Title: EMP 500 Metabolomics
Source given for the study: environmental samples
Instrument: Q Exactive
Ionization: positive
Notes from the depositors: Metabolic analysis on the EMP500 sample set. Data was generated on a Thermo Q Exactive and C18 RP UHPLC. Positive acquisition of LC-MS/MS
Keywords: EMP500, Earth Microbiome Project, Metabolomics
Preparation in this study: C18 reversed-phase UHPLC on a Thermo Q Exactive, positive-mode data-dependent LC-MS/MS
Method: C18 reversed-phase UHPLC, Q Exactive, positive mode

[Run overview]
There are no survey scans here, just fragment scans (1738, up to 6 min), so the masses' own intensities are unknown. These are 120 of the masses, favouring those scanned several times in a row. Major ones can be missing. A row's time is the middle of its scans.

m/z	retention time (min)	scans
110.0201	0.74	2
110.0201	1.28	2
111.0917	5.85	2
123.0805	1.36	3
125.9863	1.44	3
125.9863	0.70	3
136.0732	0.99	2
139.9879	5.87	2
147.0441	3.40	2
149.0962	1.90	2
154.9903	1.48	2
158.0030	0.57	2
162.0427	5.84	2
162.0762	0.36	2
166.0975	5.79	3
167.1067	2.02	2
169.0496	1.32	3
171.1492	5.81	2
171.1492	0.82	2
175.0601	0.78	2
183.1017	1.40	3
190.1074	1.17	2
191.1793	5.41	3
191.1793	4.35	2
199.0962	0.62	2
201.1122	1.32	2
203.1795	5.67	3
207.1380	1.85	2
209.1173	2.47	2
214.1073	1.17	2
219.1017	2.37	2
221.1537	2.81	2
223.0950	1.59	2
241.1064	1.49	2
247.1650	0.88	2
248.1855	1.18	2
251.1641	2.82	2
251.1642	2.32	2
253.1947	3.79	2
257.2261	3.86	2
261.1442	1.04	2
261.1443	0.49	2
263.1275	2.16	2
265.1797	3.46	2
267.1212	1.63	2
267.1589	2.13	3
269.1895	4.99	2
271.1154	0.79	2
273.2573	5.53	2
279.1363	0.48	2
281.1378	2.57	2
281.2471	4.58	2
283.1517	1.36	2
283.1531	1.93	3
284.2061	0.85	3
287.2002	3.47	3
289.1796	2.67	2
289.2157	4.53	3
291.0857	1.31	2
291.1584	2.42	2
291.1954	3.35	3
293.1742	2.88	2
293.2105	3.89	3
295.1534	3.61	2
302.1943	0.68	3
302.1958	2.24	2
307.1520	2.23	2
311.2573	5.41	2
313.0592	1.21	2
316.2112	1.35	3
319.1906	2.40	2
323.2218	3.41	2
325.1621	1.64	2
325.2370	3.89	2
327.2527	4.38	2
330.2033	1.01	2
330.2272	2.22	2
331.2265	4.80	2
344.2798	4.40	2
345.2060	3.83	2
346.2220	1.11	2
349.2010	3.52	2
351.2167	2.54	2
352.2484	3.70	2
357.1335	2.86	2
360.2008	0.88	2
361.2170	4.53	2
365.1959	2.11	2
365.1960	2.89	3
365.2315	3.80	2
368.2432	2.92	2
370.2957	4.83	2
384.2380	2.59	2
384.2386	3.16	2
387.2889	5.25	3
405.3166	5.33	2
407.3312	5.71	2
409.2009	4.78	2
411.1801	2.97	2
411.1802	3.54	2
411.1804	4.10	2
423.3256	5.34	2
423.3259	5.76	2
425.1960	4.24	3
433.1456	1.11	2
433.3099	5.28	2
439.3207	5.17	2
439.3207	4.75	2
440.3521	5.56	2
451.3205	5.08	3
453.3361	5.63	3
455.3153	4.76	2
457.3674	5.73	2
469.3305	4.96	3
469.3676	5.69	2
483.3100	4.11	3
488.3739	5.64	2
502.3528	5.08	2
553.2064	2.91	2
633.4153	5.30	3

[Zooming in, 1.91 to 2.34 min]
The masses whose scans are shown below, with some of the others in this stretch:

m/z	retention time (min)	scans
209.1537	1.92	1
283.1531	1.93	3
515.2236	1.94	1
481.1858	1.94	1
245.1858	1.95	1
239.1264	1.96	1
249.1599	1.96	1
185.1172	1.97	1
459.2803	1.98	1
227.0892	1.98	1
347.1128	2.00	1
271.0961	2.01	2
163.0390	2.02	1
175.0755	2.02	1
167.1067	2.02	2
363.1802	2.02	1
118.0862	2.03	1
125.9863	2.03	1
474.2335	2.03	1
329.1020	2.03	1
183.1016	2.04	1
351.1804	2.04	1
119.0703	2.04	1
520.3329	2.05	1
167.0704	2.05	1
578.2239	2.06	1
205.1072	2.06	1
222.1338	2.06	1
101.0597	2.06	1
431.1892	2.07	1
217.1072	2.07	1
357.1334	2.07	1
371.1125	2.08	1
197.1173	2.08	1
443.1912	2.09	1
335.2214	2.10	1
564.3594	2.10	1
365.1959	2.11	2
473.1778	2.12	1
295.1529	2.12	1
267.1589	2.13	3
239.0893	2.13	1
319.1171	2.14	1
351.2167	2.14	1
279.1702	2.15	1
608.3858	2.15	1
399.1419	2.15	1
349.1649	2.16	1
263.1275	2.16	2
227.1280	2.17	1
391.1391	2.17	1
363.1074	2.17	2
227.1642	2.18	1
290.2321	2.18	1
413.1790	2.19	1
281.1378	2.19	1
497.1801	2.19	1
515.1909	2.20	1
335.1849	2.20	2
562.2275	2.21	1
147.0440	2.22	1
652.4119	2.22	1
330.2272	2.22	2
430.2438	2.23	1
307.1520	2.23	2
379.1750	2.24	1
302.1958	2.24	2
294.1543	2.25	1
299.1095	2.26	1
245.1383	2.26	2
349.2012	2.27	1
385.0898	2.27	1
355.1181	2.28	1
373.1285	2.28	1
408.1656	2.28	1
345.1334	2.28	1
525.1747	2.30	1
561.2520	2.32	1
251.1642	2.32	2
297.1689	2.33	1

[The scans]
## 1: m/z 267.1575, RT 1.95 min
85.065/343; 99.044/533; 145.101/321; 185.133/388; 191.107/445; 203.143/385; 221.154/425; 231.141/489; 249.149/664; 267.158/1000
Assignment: The ion is C15H23O4+.
Annotated peaks:
  85.065 = C5H9O+
  99.044 = C5H7O2+
  185.133 = C14H17+
  191.107 = C12H15O2+ loss of C3H8O2
  203.143 = C14H19O+ loss of CH2O2 + H2O
  221.154 = C14H21O2+ loss of CH2O2
  249.149 = C15H21O3+ loss of H2O
  267.158 = C15H23O4+ precursor
Structure candidates, most likely first:
  0.05 Dihydroartemisinin, CC1CCC2C(C)C(O)OC3OC4(C)CCC1C32OO4 as [M+H-H2O]+
  0.05 CC1=COC2OC3(C)CCC4C(C)CCC1C24OO3 as [M+H]+
  0.90 something else

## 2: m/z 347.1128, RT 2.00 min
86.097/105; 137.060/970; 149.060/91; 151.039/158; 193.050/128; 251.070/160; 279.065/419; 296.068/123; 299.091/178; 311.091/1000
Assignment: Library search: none. Formula: undetermined. Fragments with one fitting formula: 86.097 C5H12N+.

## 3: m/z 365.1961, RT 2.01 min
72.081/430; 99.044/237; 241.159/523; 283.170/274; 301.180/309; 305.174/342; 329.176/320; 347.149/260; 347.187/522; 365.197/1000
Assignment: Ion C20H29O6+, likely [M+H]+ of C20H28O6; structure open.
Annotated peaks:
  99.044 = C5H7O2+
  241.159 = C17H21O+
  283.170 = C19H23O2+
  301.180 = C19H25O3+ loss of CH2O2 + H2O
  305.174 = C18H25O4+ loss of C2H4O2
  329.176 = C20H25O4+ loss of 2 H2O
  347.187 = C20H27O5+ loss of H2O
  365.197 = C20H29O6+ precursor

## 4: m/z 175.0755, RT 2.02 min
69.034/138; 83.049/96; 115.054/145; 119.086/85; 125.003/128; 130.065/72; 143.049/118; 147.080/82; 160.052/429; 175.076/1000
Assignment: The ion is C11H11O2+. May be an in-source fragment.
Annotated peaks:
  69.034 = C4H5O+
  83.049 = C5H7O+ loss of C6H4O
  115.054 = C9H7+ loss of C2H4O2
  119.086 = C9H11+ loss of C2O2
  143.049 = C10H7O+ loss of CH4O
  147.080 = C10H11O+ loss of CO
  160.052 = C10H8O2+•
  175.076 = C11H11O2+ precursor

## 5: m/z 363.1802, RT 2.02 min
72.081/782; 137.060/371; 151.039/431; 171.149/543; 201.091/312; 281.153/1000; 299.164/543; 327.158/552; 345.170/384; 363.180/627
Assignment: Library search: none. Formula: undetermined. Mass differences fit H2O to 345.170, 2 H2O to 327.158, CH2O2 + H2O to 299.164. Fragments with one fitting formula: 72.081 C4H10N+.

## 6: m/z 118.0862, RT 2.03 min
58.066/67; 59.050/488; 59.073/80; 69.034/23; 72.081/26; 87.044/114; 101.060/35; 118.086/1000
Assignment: The ion is C5H12NO2+.
Annotated peaks:
  58.066 = C3H8N+ loss of C2H4O2
  59.050 = C3H7O+ loss of C2H5NO
  69.034 = C4H5O+
  72.081 = C4H10N+ loss of CH2O2
  87.044 = C4H7O2+ loss of CH5N
  101.060 = C5H9O2+ loss of NH3
  118.086 = C5H12NO2+ precursor

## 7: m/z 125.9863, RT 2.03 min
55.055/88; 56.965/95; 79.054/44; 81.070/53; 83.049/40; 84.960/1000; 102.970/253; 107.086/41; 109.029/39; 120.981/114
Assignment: Reads as calcium adduct ion (CaC3H4NO2+).

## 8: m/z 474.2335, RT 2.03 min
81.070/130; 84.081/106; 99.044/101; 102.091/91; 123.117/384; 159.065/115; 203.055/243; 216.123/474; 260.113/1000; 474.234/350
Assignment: Ion formula probably C22H36NO10+.
Annotated peaks:
  81.070 = C6H9+
  84.081 = C5H10N+
  99.044 = C5H7O2+
  102.091 = C5H12NO+
  159.065 = C7H11O4+
  203.055 = C8H11O6+
  216.123 = C10H18NO4+
  260.113 = C11H18NO6+
  474.234 = C22H36NO10+ precursor

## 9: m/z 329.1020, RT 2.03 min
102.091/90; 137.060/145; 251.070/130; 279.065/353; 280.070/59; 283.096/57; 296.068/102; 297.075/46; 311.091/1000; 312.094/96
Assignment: Ion C18H17O6+, likely [M+H]+ of C18H16O6; structure open.
Annotated peaks:
  137.060 = C8H9O2+
  251.070 = C16H11O3+ loss of C2H6O3
  279.065 = C17H11O4+
  283.096 = C17H15O4+ loss of CH2O2
  296.068 = C17H12O5+•
  297.075 = C17H13O5+ loss of CH4O
  311.091 = C18H15O5+ loss of H2O

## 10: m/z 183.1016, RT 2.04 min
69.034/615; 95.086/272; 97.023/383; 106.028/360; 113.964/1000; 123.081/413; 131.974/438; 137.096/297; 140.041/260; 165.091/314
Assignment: Ion C10H15O3+, likely [M+H]+ of C10H14O3; structure open.
Annotated peaks:
  69.034 = C4H5O+
  95.086 = C7H11+ loss of C3H4O3
  123.081 = C8H11O+ loss of C2H4O2
  137.096 = C9H13O+ loss of CH2O2
  165.091 = C10H13O2+ loss of H2O

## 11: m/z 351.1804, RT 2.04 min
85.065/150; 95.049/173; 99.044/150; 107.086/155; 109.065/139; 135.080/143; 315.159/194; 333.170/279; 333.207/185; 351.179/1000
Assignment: Ion C19H27O6+, likely [M+H]+ of C19H26O6; structure open.
Annotated peaks:
  85.065 = C5H9O+
  95.049 = C6H7O+
  99.044 = C5H7O2+
  107.086 = C8H11+
  109.065 = C7H9O+
  135.080 = C9H11O+
  315.159 = C19H23O4+ loss of 2 H2O
  333.170 = C19H25O5+ loss of H2O
  351.179 = C19H27O6+ precursor

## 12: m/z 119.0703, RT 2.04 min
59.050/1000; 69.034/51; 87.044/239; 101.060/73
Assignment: The ion is C5H11O3+.
Annotated peaks:
  59.050 = C3H7O+ loss of C2H4O2
  69.034 = C4H5O+
  87.044 = C4H7O2+ loss of CH4O
  101.060 = C5H9O2+ loss of H2O

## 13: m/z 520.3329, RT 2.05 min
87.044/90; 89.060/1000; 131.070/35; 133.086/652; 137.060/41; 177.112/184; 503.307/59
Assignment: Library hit: undecaethylene glycol; C22H46O12; [M+NH4]+; OCCOCCOCCOCCOCCOCCOCCOCCOCCOCCOCCO. Belongs to Organooxygen compounds.
Annotated peaks:
  87.044 = C4H7O2+
  89.060 = C4H9O2+ (*CCOCCO)
  131.070 = C6H11O3+
  177.112 = C8H17O4+ (*CCOCCOCCOCCO)
  503.307 = C22H47O12+ loss of NH3

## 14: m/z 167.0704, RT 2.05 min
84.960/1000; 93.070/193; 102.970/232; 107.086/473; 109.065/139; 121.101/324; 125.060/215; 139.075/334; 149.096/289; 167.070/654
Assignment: Ion C9H11O3+, likely [M+H]+ of C9H10O3; structure open.

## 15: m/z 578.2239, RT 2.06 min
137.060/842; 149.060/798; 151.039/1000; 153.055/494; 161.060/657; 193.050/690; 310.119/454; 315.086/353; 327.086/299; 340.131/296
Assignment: Ion C28H36NO12+, likely [M+NH4]+ of C28H32O12; structure open.
Annotated peaks:
  137.060 = C8H9O2+
  149.060 = C9H9O2+
  151.039 = C8H7O3+
  153.055 = C8H9O3+
  161.060 = C10H9O2+
  193.050 = C10H9O4+
  310.119 = C19H18O4+•
  315.086 = C17H15O6+
  327.086 = C18H15O6+
  340.131 = C20H20O5+•
Structure candidates for C28H32O12 [M+NH4]+, most likely first:
  0.12 COc1cc(C(O)C(CO)Oc2ccc(C(O)C(CO)Oc3ccc(C(=O)O)cc3OC)cc2OC)ccc1O (in silico)
  0.88 something else

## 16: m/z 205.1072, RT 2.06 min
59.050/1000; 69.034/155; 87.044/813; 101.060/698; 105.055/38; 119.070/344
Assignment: Ion C9H17O5+, likely [M+H]+ of C9H16O5; structure open.
Annotated peaks:
  59.050 = C3H7O+
  69.034 = C4H5O+
  87.044 = C4H7O2+
  101.060 = C5H9O2+
  119.070 = C5H11O3+ loss of C4H6O2
Structure candidates for C9H16O5 [M+H]+, most likely first:
  0.11 [(2R)-4-methoxy-4-oxobutan-2-yl] (3R)-3-hydroxybutanoate, COC(=O)CC(C)OC(=O)CC(C)O (in silico)
  0.89 something else

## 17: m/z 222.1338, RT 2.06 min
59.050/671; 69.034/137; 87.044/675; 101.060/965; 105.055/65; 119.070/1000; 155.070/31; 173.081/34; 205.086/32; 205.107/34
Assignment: Comes out with scan 16, and together they fit one molecule, C9H16O5, as [M+H]+ there and [M+NH4]+ here. That would make the ion C9H20NO5+.
Annotated peaks:
  59.050 = C3H7O+
  69.034 = C4H5O+
  87.044 = C4H7O2+
  101.060 = C5H9O2+
  105.055 = C4H9O3+
  119.070 = C5H11O3+

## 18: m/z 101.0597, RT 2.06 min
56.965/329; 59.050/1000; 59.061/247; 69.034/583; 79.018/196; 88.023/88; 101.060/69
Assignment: The ion is C5H9O2+.
Annotated peaks:
  59.050 = C3H7O+ loss of C2H2O
  69.034 = C4H5O+ loss of CH4O
  101.060 = C5H9O2+ precursor

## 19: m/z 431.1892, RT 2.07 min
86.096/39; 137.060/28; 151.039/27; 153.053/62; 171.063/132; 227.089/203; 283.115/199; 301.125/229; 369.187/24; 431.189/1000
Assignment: Appears at about the same time as scan 16, and together they fit one molecule, C9H16O5, as [M+H]+ there and [2M+Na]+ here. From this scan alone: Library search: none. Formula: undetermined. Fragments with one fitting formula: 86.096 C5H12N+. Possible markers: 86.096 (leucine or isoleucine immonium).

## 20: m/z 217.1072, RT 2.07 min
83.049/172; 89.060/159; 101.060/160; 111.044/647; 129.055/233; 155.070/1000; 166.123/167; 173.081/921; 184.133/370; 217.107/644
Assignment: [M+H]+ of C10H16O5; best candidate, uncertain: Lactone G (AA-DEG), O=C1CCCCC(=O)OCCOCCO1.
Annotated peaks:
  83.049 = C5H7O+
  89.060 = C4H9O2+
  101.060 = C5H9O2+
  111.044 = C6H7O2+
  129.055 = C6H9O3+ loss of C4H8O2
  155.070 = C8H11O3+ loss of C2H6O2
  173.081 = C8H13O4+ loss of C2H4O
  217.107 = C10H17O5+ precursor
Structure candidates for C10H16O5 [M+H]+, most likely first:
  0.60 Lactone G (AA-DEG), O=C1CCCCC(=O)OCCOCCO1
  0.40 something else

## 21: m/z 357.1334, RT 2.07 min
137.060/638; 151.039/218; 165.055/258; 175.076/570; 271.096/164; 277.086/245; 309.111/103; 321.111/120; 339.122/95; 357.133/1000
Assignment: The ion is C20H21O6+.
Annotated peaks:
  137.060 = C8H9O2+
  151.039 = C8H7O3+
  165.055 = C9H9O3+
  175.076 = C11H11O2+
  271.096 = C16H15O4+ loss of C4H6O2
  277.086 = C18H13O3+
  309.111 = C19H17O4+ loss of CH4O2
  321.111 = C20H17O4+ loss of 2 H2O
  339.122 = C20H19O5+ loss of H2O
  357.133 = C20H21O6+ precursor

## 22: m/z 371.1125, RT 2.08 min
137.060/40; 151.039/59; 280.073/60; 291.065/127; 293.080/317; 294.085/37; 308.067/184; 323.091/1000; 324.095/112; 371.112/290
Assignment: The ion is C20H19O7+.
Annotated peaks:
  151.039 = C8H7O3+
  291.065 = C18H11O4+
  293.080 = C18H13O4+ loss of C2H6O3
  308.067 = C18H12O5+•
  323.091 = C19H15O5+ loss of CH4O2
  371.112 = C20H19O7+ precursor

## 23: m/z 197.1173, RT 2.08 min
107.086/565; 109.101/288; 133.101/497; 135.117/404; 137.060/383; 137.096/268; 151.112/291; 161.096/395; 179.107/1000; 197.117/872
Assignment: [M+H]+ of C11H16O3, probably Loliolide, CC1(C)CC(O)CC2(C)OC(=O)C=C12. Class: Benzofurans.
Annotated peaks:
  107.086 = C8H11+ loss of C3H6O3
  109.101 = C8H13+ loss of C3H4O3
  137.060 = C8H9O2+ loss of C3H8O
  137.096 = C9H13O+ loss of C2H4O2
  151.112 = C10H15O+ loss of CH2O2
  161.096 = C11H13O+ loss of 2 H2O
  179.107 = C11H15O2+ loss of H2O
  197.117 = C11H17O3+ precursor
Structure candidates for C11H16O3 [M+H]+, most likely first:
  0.82 Loliolide, CC1(C)CC(O)CC2(C)OC(=O)C=C12
  0.18 something else

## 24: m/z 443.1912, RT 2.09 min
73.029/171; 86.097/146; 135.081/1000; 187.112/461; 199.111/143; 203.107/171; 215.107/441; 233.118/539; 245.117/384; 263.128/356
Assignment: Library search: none. Formula: undetermined. Mass differences fit C6H12O6 to 263.128. Fragments with one fitting formula: 135.081 C9H11O+, 86.097 C5H12N+, 73.029 C3H5O2+.

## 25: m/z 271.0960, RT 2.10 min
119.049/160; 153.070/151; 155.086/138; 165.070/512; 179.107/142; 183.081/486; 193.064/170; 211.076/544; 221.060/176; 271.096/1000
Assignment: Ion C16H15O4+, likely [M+H]+ of C16H14O4; structure open. Class: Stilbenes.
Annotated peaks:
  119.049 = C8H7O+
  153.070 = C12H9+
  155.086 = C12H11+
  165.070 = C13H9+
  183.081 = C13H11O+ loss of C3H4O3
  193.064 = C14H9O+ loss of C2H6O3
  211.076 = C14H11O2+ loss of C2H4O2
  221.060 = C15H9O2+
  271.096 = C16H15O4+ precursor
Structure candidates for C16H14O4 [M+H]+, most likely first:
  0.12 COc1cc(C=Cc2ccc(O)c(C=O)c2)ccc1O
  0.05 COc1cc(C=Cc2ccc(O)cc2)cc(C=O)c1O (in silico)
  0.83 something else

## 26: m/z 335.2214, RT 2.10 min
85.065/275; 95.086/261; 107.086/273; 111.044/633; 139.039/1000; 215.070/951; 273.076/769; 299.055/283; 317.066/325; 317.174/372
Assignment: The ion is C20H31O4+.
Annotated peaks:
  85.065 = C5H9O+
  95.086 = C7H11+
  107.086 = C8H11+
  111.044 = C6H7O2+
  139.039 = C7H7O3+

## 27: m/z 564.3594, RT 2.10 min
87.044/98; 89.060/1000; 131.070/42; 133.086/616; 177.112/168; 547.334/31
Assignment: Putatively dodecaethylene glycol (C24H50O13, [M+NH4]+): OCCOCCOCCOCCOCCOCCOCCOCCOCCOCCOCCOCCO. Belongs to Organooxygen compounds.
Annotated peaks:
  87.044 = C4H7O2+
  89.060 = C4H9O2+ (*CCOCCO)
  131.070 = C6H11O3+
  177.112 = C8H17O4+ (*CCOCCOCCOCCO)
  547.334 = C24H51O13+ loss of NH3

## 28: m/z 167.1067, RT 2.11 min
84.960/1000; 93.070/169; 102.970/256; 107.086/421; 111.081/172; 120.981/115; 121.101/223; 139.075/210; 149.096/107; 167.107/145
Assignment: Ion C10H15O2+, likely [M+H]+ of C10H14O2; structure open.

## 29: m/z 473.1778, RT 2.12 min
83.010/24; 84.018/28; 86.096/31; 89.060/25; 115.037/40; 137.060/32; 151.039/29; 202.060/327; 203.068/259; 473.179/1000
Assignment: Ion formula probably C23H30NaO9+.
Annotated peaks:
  83.010 = C2H4NaO2+
  89.060 = C4H9O2+
  115.037 = C3H8NaO3+
  137.060 = C8H9O2+
  151.039 = C8H7O3+
  202.060 = C10H11NaO3+•
  203.068 = C10H12NaO3+
  473.179 = C23H30NaO9+ precursor

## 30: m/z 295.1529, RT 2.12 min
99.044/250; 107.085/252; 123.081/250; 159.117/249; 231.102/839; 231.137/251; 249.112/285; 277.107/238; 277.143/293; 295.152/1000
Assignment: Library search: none. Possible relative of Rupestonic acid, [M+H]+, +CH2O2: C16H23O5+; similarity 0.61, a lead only. Tentative formulas, best first: C16H23O5+, score 0.89. If right, neutral C16H22O5, [M+H]+. Under C16H23O5+: fragments: 277.143 C16H21O4+, 249.112 C14H17O4+, 231.137 C15H19O2+, 231.102 C14H15O3+, 123.081 C8H11O+, 107.085 C8H11+, 99.044 C5H7O2+. Mass differences fit H2O to 277.143, C2H6O to 249.112, CH2O2 + H2O to 231.137.

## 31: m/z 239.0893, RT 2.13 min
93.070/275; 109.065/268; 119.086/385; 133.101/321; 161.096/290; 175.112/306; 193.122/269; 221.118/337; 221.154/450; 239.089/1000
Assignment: Comes out with scan 20, and the two masses fit one molecule, C10H16O5, as [M+H]+ there and [M+Na]+ here. The ion is then C10H16NaO5+.
Annotated peaks:
  93.070 = C7H9+
  109.065 = C7H9O+
  119.086 = C9H11+
  239.089 = C10H16NaO5+ precursor

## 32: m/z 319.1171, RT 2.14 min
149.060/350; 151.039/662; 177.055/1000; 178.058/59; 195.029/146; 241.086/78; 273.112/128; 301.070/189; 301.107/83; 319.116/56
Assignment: Ion C17H19O6+, likely [M+H]+ of C17H18O6; structure open.
Annotated peaks:
  149.060 = C9H9O2+
  151.039 = C8H7O3+
  177.055 = C10H9O3+
  195.029 = C9H7O5+
  241.086 = C15H13O3+ loss of C2H6O3
  273.112 = C16H17O4+ loss of CH2O2
  301.107 = C17H17O5+ loss of H2O
  319.116 = C17H19O6+ precursor
Structure candidates for C17H18O6 [M+H]+, most likely first:
  0.41 COc1cc(C(=O)C(CO)c2ccc(O)c(OC)c2)ccc1O
  0.18 Erone, COc1cc(C(=O)C(CO)Oc2ccccc2OC)ccc1O
  0.07 COc1ccc(C(=O)C(O)Cc2ccc(O)c(OC)c2)c(O)c1
  0.04 COc1ccc(O)c(C(=O)C(CO)c2ccc(OC)c(O)c2)c1
  0.30 something else

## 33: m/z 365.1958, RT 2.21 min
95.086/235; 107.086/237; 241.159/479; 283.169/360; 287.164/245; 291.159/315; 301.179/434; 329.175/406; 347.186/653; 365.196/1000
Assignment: Ion C20H29O6+, likely [M+H]+ of C20H28O6; structure open. Class: Prenol lipids.
Annotated peaks:
  95.086 = C7H11+
  107.086 = C8H11+
  241.159 = C17H21O+
  283.169 = C19H23O2+
  287.164 = C18H23O3+ loss of C2H6O3
  291.159 = C17H23O4+ loss of C3H6O2
  301.179 = C19H25O3+ loss of CH2O2 + H2O
  329.175 = C20H25O4+ loss of 2 H2O
  347.186 = C20H27O5+ loss of H2O
  365.196 = C20H29O6+ precursor

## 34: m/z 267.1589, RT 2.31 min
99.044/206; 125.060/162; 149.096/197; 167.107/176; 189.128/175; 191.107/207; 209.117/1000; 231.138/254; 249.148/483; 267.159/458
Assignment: The ion is C15H23O4+.
Annotated peaks:
  99.044 = C5H7O2+
  125.060 = C7H9O2+
  149.096 = C10H13O+
  167.107 = C10H15O2+
  189.128 = C13H17O+ loss of C2H6O3
  191.107 = C12H15O2+ loss of C3H8O2
  209.117 = C12H17O3+ loss of C3H6O
  231.138 = C15H19O2+ loss of 2 H2O
  249.148 = C15H21O3+ loss of H2O
  267.159 = C15H23O4+ precursor

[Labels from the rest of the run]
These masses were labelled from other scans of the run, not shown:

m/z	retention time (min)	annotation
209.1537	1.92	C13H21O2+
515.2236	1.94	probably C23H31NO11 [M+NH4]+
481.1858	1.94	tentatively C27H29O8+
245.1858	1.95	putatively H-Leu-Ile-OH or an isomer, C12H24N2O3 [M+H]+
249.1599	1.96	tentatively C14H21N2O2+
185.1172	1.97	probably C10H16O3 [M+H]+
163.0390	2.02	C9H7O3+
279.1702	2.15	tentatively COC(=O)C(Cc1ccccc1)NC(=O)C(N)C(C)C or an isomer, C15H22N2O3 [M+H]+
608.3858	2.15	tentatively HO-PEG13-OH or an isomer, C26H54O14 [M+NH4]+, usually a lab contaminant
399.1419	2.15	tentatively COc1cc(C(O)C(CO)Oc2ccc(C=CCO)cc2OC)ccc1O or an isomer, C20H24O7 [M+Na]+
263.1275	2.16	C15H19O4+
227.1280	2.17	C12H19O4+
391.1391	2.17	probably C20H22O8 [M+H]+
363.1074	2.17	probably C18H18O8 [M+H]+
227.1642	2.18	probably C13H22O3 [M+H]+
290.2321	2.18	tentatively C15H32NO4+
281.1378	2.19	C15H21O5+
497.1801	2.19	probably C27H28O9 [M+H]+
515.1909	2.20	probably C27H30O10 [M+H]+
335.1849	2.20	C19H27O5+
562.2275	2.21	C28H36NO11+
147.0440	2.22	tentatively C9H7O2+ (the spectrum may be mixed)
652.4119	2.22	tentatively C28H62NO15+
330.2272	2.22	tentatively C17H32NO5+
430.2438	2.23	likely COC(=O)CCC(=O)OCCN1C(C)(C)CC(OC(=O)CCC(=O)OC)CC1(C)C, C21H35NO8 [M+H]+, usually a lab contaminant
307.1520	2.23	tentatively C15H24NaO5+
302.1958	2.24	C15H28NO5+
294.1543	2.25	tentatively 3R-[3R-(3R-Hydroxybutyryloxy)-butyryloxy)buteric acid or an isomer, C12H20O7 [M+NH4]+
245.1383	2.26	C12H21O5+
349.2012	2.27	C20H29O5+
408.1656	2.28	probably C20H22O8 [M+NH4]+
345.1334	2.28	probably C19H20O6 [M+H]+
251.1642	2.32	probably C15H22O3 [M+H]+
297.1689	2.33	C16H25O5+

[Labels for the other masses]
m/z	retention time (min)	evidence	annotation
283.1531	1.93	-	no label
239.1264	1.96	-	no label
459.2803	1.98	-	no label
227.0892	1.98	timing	probably [M+Na]+ of the molecule that gives 205.1072 (C9H16O5)
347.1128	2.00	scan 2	no label
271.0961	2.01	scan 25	probably C16H14O4 [M+H]+
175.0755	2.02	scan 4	C11H11O2+
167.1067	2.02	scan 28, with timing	probably [M+H-H2O]+ of the molecule that gives 185.1172 (C10H16O3)
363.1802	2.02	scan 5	no label
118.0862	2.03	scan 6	C5H12NO2+
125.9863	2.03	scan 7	probably a calcium adduct ion
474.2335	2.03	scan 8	tentatively C22H36NO10+
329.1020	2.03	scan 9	probably C18H16O6 [M+H]+
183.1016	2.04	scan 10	probably C10H14O3 [M+H]+
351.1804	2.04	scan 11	probably C19H26O6 [M+H]+
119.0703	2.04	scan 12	C5H11O3+
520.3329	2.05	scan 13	putatively undecaethylene glycol, C22H46O12 [M+NH4]+, usually a lab contaminant
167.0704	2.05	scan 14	probably C9H10O3 [M+H]+
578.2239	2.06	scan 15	probably C28H32O12 [M+NH4]+
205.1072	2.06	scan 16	probably C9H16O5 [M+H]+
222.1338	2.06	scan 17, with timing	probably [M+NH4]+ of the molecule that gives 205.1072 (C9H16O5)
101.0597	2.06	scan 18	C5H9O2+
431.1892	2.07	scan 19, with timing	probably [2M+Na]+ of the molecule that gives 205.1072 (C9H16O5)
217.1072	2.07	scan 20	tentatively Lactone G (AA-DEG), C10H16O5 [M+H]+, usually a lab contaminant
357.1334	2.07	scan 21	C20H21O6+
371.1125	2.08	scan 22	C20H19O7+
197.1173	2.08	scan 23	likely Loliolide, C11H16O3 [M+H]+
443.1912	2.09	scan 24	no label
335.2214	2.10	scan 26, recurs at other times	C20H31O4+ (perhaps background, or a peak's tail)
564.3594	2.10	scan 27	putatively dodecaethylene glycol, C24H50O13 [M+NH4]+, usually a lab contaminant
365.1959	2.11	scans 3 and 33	probably C20H28O6 [M+H]+
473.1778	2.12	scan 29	tentatively C23H30NaO9+
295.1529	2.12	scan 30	no label
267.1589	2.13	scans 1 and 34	C15H23O4+
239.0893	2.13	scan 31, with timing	probably [M+Na]+ of the molecule that gives 217.1072 (tentatively Lactone G (AA-DEG)), usually a lab contaminant
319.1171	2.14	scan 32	probably C17H18O6 [M+H]+
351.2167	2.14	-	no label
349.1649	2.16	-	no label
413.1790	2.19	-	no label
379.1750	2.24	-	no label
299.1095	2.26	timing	probably [M+Na]+ of the molecule that gives 294.1543 (C12H20O7)
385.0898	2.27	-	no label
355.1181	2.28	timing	probably [M+H-2H2O]+ of the molecule that gives 408.1656 (C20H22O8)
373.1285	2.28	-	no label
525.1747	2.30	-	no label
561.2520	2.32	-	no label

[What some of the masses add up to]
- At 1.97 min, 2 masses probably come from one molecule, C10H16O3: 185.1172 [M+H]+ and 167.1067 [M+H-H2O]+.
- At 2.06 min, 4 masses probably come from one molecule, C9H16O5: 205.1072 [M+H]+, 227.0892 [M+Na]+, 222.1338 [M+NH4]+ and 431.1892 [2M+Na]+.
- At 2.07 min, 2 masses probably come from one molecule, tentatively Lactone G (AA-DEG) (C10H16O5), usually a lab contaminant: 217.1072 [M+H]+ and 239.0893 [M+Na]+.
- At 2.25 min, 2 masses probably come from one molecule, tentatively 3R-[3R-(3R-Hydroxybutyryloxy)-butyryloxy)buteric acid or an isomer (C12H20O7): 294.1543 [M+NH4]+ and 299.1095 [M+Na]+.
- At 2.28 min, 2 masses probably come from one molecule, C20H22O8: 408.1656 [M+NH4]+ and 355.1181 [M+H-2H2O]+.